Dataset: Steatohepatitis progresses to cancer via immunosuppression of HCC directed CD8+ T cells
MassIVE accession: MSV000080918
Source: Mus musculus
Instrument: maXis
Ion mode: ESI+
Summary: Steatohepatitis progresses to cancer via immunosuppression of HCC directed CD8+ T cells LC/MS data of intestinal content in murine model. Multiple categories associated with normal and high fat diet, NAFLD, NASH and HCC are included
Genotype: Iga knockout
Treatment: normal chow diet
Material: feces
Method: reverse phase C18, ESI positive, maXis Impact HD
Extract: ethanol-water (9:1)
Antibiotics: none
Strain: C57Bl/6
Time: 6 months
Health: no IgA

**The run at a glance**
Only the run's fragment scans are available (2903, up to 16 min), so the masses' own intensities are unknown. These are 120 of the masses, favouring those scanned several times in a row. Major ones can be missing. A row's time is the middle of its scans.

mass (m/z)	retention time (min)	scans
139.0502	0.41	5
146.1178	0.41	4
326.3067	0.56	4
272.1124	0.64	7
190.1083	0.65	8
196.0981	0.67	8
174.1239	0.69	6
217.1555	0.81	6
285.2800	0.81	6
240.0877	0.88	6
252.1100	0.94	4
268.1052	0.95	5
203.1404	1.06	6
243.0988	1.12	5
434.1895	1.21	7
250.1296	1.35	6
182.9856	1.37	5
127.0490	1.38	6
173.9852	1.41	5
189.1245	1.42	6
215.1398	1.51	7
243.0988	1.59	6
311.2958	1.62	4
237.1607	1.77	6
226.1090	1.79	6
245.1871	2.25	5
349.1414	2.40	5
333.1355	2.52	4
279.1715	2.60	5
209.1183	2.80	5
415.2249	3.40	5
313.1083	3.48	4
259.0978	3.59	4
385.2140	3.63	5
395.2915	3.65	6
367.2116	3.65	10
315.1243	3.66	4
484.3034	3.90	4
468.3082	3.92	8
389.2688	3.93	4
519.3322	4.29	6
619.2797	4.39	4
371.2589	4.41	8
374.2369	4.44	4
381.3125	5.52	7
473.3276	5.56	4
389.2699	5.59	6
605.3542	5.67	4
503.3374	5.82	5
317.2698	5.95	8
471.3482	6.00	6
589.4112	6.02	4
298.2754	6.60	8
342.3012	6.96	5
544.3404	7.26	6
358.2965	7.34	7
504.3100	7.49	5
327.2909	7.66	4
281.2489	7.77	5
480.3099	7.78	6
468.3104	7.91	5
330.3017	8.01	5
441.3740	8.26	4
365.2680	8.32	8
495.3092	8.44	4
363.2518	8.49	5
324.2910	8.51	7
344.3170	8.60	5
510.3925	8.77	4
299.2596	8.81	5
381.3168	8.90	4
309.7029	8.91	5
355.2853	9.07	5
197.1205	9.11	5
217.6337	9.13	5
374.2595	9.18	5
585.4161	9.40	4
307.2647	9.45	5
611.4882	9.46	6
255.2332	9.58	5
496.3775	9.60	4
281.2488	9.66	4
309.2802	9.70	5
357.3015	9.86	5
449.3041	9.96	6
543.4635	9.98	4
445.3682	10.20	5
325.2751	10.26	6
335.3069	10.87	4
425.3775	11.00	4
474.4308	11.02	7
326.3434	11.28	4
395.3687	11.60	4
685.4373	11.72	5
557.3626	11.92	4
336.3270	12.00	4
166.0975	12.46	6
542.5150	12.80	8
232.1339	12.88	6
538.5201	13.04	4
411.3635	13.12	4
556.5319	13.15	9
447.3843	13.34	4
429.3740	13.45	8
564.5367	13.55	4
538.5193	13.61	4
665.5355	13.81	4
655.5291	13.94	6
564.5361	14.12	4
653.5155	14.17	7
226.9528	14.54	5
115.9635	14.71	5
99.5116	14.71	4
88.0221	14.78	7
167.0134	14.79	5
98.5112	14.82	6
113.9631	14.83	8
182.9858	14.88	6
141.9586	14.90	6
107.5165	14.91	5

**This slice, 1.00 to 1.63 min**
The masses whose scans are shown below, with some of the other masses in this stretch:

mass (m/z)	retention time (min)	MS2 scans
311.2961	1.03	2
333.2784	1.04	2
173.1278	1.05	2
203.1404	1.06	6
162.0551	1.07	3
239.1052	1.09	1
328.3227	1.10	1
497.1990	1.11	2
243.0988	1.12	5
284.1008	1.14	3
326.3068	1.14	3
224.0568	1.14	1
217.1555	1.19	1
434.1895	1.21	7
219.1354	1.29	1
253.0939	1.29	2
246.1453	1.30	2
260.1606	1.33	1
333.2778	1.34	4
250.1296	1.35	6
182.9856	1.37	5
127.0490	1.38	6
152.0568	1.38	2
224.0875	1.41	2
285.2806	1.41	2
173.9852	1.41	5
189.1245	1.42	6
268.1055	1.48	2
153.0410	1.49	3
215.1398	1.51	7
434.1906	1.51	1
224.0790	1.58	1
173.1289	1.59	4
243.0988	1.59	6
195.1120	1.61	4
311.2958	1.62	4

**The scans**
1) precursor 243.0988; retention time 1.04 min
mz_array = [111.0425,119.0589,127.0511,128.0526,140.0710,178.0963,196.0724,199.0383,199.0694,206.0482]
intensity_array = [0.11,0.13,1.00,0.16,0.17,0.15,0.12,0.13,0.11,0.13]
Ion formula probably C10H15N2O5+. This scan alone may not settle the call.

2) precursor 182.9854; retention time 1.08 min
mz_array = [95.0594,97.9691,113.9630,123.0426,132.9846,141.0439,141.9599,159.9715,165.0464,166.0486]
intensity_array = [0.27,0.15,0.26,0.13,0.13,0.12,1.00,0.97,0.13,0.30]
Likely inorganic or metal-containing ion. This scan alone may not settle the call.

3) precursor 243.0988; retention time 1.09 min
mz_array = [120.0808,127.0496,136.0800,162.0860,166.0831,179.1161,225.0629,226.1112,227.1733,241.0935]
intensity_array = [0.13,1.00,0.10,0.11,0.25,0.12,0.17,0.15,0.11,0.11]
Ion formula probably C10H15N2O5+.
Fragment ions: 120.0808 C8H10N+; 127.0496 C5H7N2O2+; 225.0629 C10H11NO5+•

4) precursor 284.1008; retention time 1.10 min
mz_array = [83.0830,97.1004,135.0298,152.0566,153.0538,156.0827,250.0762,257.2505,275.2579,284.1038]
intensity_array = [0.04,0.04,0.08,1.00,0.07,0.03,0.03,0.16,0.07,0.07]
Likely formula C10H13N5O5 ([M+H]+, ion C10H14N5O5+).
Fragment ions: 135.0298 C5H3N4O+; 152.0566 C5H6N5O+

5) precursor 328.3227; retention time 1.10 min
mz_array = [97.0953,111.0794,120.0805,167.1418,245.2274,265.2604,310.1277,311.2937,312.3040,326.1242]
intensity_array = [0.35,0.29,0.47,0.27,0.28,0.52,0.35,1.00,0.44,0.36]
The ion is C20H42NO2+. Some main peaks are unassigned, so the spectrum may be mixed.

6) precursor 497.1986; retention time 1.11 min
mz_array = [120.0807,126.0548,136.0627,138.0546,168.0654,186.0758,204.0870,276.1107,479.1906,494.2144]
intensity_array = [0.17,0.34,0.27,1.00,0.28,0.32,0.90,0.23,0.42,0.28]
Likely formula C19H32N2O13 ([M+H]+, ion C19H33N2O13+). Likely class: Organooxygen compounds.
Chance of each structure for C19H32N2O13 [M+H]+: beta-MurNAc-(1->4)-GlcpNAc, CC(=O)NC1C(O)OC(CO)C(OC2OC(CO)C(O)C(OC(C)C(=O)O)C2NC(C)=O)C1O, p=0.31; (NAG)(NAM)-None, CC(=O)NC1C(OC2C(CO)OC(O)C(NC(C)=O)C2OC(C)C(=O)O)OC(CO)C(O)C1O, p=0.22; none of these, p=0.47
Fragment ions: 120.0807 C8H10N+; 126.0548 C6H8NO2+; 136.0627 C7H8N2O+•; 138.0546 C7H8NO2+; 168.0654 C8H10NO3+; 186.0758 C8H12NO4+; 204.0870 C8H14NO5+

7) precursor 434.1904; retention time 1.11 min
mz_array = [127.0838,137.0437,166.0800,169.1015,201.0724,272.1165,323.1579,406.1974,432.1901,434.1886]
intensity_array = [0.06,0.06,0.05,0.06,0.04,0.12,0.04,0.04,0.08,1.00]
Fragments with one fitting formula: 169.1015 C13H13+.

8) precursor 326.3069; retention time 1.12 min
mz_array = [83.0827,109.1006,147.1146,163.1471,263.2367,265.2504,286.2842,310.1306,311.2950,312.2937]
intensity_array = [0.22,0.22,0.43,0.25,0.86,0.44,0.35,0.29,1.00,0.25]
The ion is C20H40NO2+.

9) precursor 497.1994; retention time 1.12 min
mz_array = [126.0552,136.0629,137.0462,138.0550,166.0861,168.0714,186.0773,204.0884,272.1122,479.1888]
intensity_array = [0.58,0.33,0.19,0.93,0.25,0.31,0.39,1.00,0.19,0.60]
Tentatively (NAG)(NAM)-None, CC(=O)NC1C(OC2C(CO)OC(O)C(NC(C)=O)C2OC(C)C(=O)O)OC(CO)C(O)C1O or a related isomer (C19H32N2O13, [M+H]+). Likely class: Organooxygen compounds.
Chance of each structure for C19H32N2O13 [M+H]+: (NAG)(NAM)-None, CC(=O)NC1C(OC2C(CO)OC(O)C(NC(C)=O)C2OC(C)C(=O)O)OC(CO)C(O)C1O, p=0.08; beta-MurNAc-(1->4)-GlcpNAc, CC(=O)NC1C(O)OC(CO)C(OC2OC(CO)C(O)C(OC(C)C(=O)O)C2NC(C)=O)C1O, p=0.06; none of these, p=0.86
Fragment ions: 126.0552 C6H8NO2+; 136.0629 C7H8N2O+•; 137.0462 C7H7NO2+•; 138.0550 C7H8NO2+; 166.0861 C9H12NO2+; 204.0884 C11H12N2O2+•; 272.1122 C12H18NO6+

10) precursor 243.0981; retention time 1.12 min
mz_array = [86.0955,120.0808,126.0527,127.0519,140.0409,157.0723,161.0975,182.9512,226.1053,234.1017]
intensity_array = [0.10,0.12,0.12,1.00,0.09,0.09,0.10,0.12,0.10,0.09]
Ion formula probably C10H15N2O5+. This scan alone may not settle the call. Some main peaks are unassigned, so the spectrum may be mixed.

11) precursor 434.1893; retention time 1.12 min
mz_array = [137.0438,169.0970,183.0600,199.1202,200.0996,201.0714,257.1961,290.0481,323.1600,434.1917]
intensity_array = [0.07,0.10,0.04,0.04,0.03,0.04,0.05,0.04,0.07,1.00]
Fragments with one fitting formula: 169.0970 C8H13N2O2+.

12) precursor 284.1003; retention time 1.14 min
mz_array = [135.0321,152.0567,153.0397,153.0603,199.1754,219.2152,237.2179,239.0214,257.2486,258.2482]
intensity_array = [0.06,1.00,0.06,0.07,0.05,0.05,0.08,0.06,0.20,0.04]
Likely formula C10H13N5O5 ([M+H]+, ion C10H14N5O5+). This scan alone may not settle the call.
Fragment ions: 152.0567 C5H6N5O+; 153.0397 C5H5N4O2+

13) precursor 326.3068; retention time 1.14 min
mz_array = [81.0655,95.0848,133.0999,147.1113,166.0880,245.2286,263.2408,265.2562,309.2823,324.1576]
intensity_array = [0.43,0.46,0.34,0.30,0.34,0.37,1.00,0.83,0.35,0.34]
The ion is C20H40NO2+. Some main peaks are unassigned, so the spectrum may be mixed.

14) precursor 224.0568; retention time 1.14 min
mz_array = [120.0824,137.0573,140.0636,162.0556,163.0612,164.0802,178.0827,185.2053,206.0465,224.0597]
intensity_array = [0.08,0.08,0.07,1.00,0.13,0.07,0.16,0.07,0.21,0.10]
Likely formula C10H9NO5 ([M+H]+, ion C10H10NO5+). This scan alone may not settle the call.
Chance of each structure for C10H9NO5 [M+H]+: 2,3-dihydro-3,5-dihydroxy-2-oxo-3-indoleacetic acid, O=C(O)CC1(O)C(=O)Nc2ccc(O)cc21, p=0.32; 3-(2-carboxyethanimidoyl)-2-hydroxybenzoic acid, N=C(CC(=O)O)c1cccc(C(=O)O)c1O, p=0.03; none of these, p=0.65
Fragment ions: 162.0556 C9H8NO2+ (CH2O3 lost)

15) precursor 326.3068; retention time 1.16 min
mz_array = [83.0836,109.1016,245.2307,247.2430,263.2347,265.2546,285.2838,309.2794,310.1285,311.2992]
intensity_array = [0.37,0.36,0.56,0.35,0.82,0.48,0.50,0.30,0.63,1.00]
The ion is C20H40NO2+. Some main peaks are unassigned, so the spectrum may be mixed.

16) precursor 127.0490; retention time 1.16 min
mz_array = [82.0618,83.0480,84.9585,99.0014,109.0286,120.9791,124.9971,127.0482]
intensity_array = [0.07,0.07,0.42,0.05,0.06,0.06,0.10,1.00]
Likely inorganic or metal-containing ion. This scan alone may not settle the call.

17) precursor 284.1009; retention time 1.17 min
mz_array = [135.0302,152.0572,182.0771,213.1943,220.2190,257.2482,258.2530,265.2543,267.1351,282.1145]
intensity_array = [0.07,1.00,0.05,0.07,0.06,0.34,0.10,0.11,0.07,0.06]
Likely formula C10H13N5O5 ([M+H]+, ion C10H14N5O5+). This scan alone may not settle the call.
Fragment ions: 135.0302 C5H3N4O+; 152.0572 C5H6N5O+

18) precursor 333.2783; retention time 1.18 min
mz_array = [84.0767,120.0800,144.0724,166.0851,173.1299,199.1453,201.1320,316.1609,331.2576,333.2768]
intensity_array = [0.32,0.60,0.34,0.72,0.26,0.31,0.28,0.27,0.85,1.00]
Fragments with one fitting formula: 120.0800 C8H10N+. Commonly read as 120.0800 (phenylalanine immonium), though other structures fit.

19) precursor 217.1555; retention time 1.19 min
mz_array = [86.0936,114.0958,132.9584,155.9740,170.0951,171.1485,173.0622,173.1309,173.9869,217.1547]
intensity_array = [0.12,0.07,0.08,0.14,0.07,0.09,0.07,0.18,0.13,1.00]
The ion is C10H21N2O3+. This scan alone may not settle the call.

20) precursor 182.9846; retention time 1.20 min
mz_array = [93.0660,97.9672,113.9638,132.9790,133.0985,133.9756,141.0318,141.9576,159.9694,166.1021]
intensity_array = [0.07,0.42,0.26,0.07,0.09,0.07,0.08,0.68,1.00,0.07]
Likely inorganic or metal-containing ion.

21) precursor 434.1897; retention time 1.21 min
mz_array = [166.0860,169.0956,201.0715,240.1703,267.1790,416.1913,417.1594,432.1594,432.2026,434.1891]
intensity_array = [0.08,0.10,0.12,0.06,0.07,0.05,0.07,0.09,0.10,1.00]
No confident match or formula.

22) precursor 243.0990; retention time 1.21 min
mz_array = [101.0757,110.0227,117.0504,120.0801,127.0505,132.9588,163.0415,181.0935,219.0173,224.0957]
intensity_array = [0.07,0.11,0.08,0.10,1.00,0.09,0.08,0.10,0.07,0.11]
Ion formula probably C10H15N2O5+.
Chance of each structure for C10H14N2O5 [M+H]+: Thymidine, Cc1cn(C2CC(O)C(CO)O2)c(=O)[nH]c1=O, p=0.19; none of these, p=0.81
Fragment ions: 110.0227 C5H4NO2+; 120.0801 C8H10N+; 127.0505 C5H7N2O2+

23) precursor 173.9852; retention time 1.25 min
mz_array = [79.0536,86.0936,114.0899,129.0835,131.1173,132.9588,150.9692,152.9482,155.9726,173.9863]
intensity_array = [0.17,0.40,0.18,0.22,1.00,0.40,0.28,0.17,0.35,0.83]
Ion formula probably C5H4NO4S+. This scan alone may not settle the call.

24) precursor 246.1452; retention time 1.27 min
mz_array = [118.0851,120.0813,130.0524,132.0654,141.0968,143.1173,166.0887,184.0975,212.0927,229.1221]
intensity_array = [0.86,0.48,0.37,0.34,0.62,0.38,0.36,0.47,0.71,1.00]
Fragments with one fitting formula: 132.0654 C5H10NO3+, 120.0813 C8H10N+. Commonly read as 120.0813 (phenylalanine immonium), though other structures fit.

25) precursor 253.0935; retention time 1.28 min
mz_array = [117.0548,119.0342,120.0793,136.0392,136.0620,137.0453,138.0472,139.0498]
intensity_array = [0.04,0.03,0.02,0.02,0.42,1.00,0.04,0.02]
Tentatively Deoxyinosine, O=c1[nH]cnc2c1ncn2C1CC(O)C(CO)O1 (C10H12N4O4, [M+H]+). Likely class: Purine nucleosides.
Chance of each structure for C10H12N4O4 [M+H]+: Deoxyinosine, O=c1[nH]cnc2c1ncn2C1CC(O)C(CO)O1, p=0.60; none of these, p=0.40
Fragment ions: 117.0548 C5H9O3+; 136.0620 C7H8N2O+•; 137.0453 C5H5N4O+

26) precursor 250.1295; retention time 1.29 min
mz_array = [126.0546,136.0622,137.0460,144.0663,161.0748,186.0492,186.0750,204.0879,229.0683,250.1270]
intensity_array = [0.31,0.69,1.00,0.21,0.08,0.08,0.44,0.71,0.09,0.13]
Tentatively CCOC1OC(CO)C(O)C(O)C1NC(C)=O (C10H19NO6, [M+H]+). Likely class: Organooxygen compounds. This scan alone may not settle the call.
Chance of each structure for C10H19NO6 [M+H]+: CCOC1OC(CO)C(O)C(O)C1NC(C)=O, p=0.61; COC1OC(CO)C(O)C(OC)C1NC(C)=O, p=0.03; none of these, p=0.36
Fragment ions: 126.0546 C6H8NO2+; 137.0460 C7H7NO2+•; 144.0663 C6H10NO3+; 186.0750 C8H12NO4+; 250.1270 C10H20NO6+ (precursor)

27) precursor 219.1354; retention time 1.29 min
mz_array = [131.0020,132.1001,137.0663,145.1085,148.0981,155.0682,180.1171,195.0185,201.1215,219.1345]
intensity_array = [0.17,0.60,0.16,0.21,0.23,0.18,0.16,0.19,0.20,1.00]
The ion is C9H19N2O4+. This scan alone may not settle the call.

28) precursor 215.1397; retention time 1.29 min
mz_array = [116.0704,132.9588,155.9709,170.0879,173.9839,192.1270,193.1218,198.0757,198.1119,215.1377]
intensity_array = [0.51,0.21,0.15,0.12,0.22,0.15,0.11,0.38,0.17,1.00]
Ion formula probably C10H19N2O3+.

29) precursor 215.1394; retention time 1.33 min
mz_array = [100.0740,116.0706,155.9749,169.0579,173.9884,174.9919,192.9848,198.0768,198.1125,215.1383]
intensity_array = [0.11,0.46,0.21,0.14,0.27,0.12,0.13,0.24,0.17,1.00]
Ion formula probably C10H19N2O3+.

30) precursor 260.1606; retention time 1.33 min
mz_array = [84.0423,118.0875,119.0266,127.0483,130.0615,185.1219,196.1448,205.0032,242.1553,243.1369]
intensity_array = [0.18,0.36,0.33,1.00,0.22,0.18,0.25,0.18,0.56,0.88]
The ion is C11H22N3O4+. This scan alone may not settle the call. Some main peaks are unassigned, so the spectrum may be mixed.

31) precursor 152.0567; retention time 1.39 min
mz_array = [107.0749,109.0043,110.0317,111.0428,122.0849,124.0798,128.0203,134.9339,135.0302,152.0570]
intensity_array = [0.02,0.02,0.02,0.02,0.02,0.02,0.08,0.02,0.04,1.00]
Ion formula probably C5H6N5O+. This scan alone may not settle the call.

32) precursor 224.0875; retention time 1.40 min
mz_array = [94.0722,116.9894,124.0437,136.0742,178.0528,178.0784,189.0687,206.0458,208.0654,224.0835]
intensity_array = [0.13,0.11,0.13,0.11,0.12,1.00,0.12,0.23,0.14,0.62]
Not annotated.

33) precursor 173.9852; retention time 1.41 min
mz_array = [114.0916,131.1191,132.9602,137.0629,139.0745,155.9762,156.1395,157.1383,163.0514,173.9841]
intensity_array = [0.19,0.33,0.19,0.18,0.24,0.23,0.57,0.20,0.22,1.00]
Ion formula probably C5H4NO4S+. This scan alone may not settle the call.

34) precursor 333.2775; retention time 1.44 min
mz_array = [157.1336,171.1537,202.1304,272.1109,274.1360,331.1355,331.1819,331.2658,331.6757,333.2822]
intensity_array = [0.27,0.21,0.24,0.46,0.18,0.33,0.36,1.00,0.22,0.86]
Unassigned.

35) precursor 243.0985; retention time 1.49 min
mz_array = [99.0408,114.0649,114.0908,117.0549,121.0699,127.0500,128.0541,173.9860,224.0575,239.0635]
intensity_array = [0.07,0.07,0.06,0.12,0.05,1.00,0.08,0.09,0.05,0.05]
Likely formula C10H14N2O5 ([M+H]+, ion C10H15N2O5+).
Chance of each structure for C10H14N2O5 [M+H]+: Thymidine, Cc1cn(C2CC(O)C(CO)O2)c(=O)[nH]c1=O, p=0.26; Cc1cn(CC2COC(CO)O2)c(=O)[nH]c1=O, p=0.06; none of these, p=0.68
Fragment ions: 114.0908 C6H12NO+; 117.0549 C5H9O3+; 127.0500 C5H7N2O2+

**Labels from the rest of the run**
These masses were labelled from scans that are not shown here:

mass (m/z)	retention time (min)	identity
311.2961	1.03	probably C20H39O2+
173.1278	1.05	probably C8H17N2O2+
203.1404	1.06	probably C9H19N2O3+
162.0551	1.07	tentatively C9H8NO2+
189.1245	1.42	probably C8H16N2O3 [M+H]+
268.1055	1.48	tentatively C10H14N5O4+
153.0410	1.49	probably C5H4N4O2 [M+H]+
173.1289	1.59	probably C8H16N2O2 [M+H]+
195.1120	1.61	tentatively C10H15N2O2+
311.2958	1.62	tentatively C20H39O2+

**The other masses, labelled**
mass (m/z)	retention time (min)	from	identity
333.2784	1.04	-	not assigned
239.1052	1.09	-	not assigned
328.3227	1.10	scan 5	probably C20H42NO2+ (the spectrum may be mixed)
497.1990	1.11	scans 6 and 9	tentatively (NAG)(NAM)-None or an isomer, C19H32N2O13 [M+H]+
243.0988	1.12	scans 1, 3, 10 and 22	tentatively C10H15N2O5+
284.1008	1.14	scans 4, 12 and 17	probably C10H13N5O5 [M+H]+
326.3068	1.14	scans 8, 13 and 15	probably C20H40NO2+
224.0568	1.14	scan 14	probably C10H9NO5 [M+H]+
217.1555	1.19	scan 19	probably C10H21N2O3+
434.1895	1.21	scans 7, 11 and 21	not assigned
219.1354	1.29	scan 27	probably C9H19N2O4+
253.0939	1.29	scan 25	tentatively Deoxyinosine, C10H12N4O4 [M+H]+
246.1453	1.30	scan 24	not assigned
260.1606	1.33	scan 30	probably C11H22N3O4+ (the spectrum may be mixed)
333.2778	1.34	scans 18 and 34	not assigned
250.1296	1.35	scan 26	tentatively CCOC1OC(CO)C(O)C(O)C1NC(C)=O, C10H19NO6 [M+H]+
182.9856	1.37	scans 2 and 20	probably an inorganic or metal-containing ion
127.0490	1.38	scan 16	probably an inorganic or metal-containing ion
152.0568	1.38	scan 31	tentatively C5H6N5O+
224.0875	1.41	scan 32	not assigned
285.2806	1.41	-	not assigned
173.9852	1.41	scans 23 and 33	tentatively C5H4NO4S+
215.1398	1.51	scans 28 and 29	tentatively C10H19N2O3+
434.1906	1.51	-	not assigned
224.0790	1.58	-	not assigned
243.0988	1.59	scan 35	probably C10H14N2O5 [M+H]+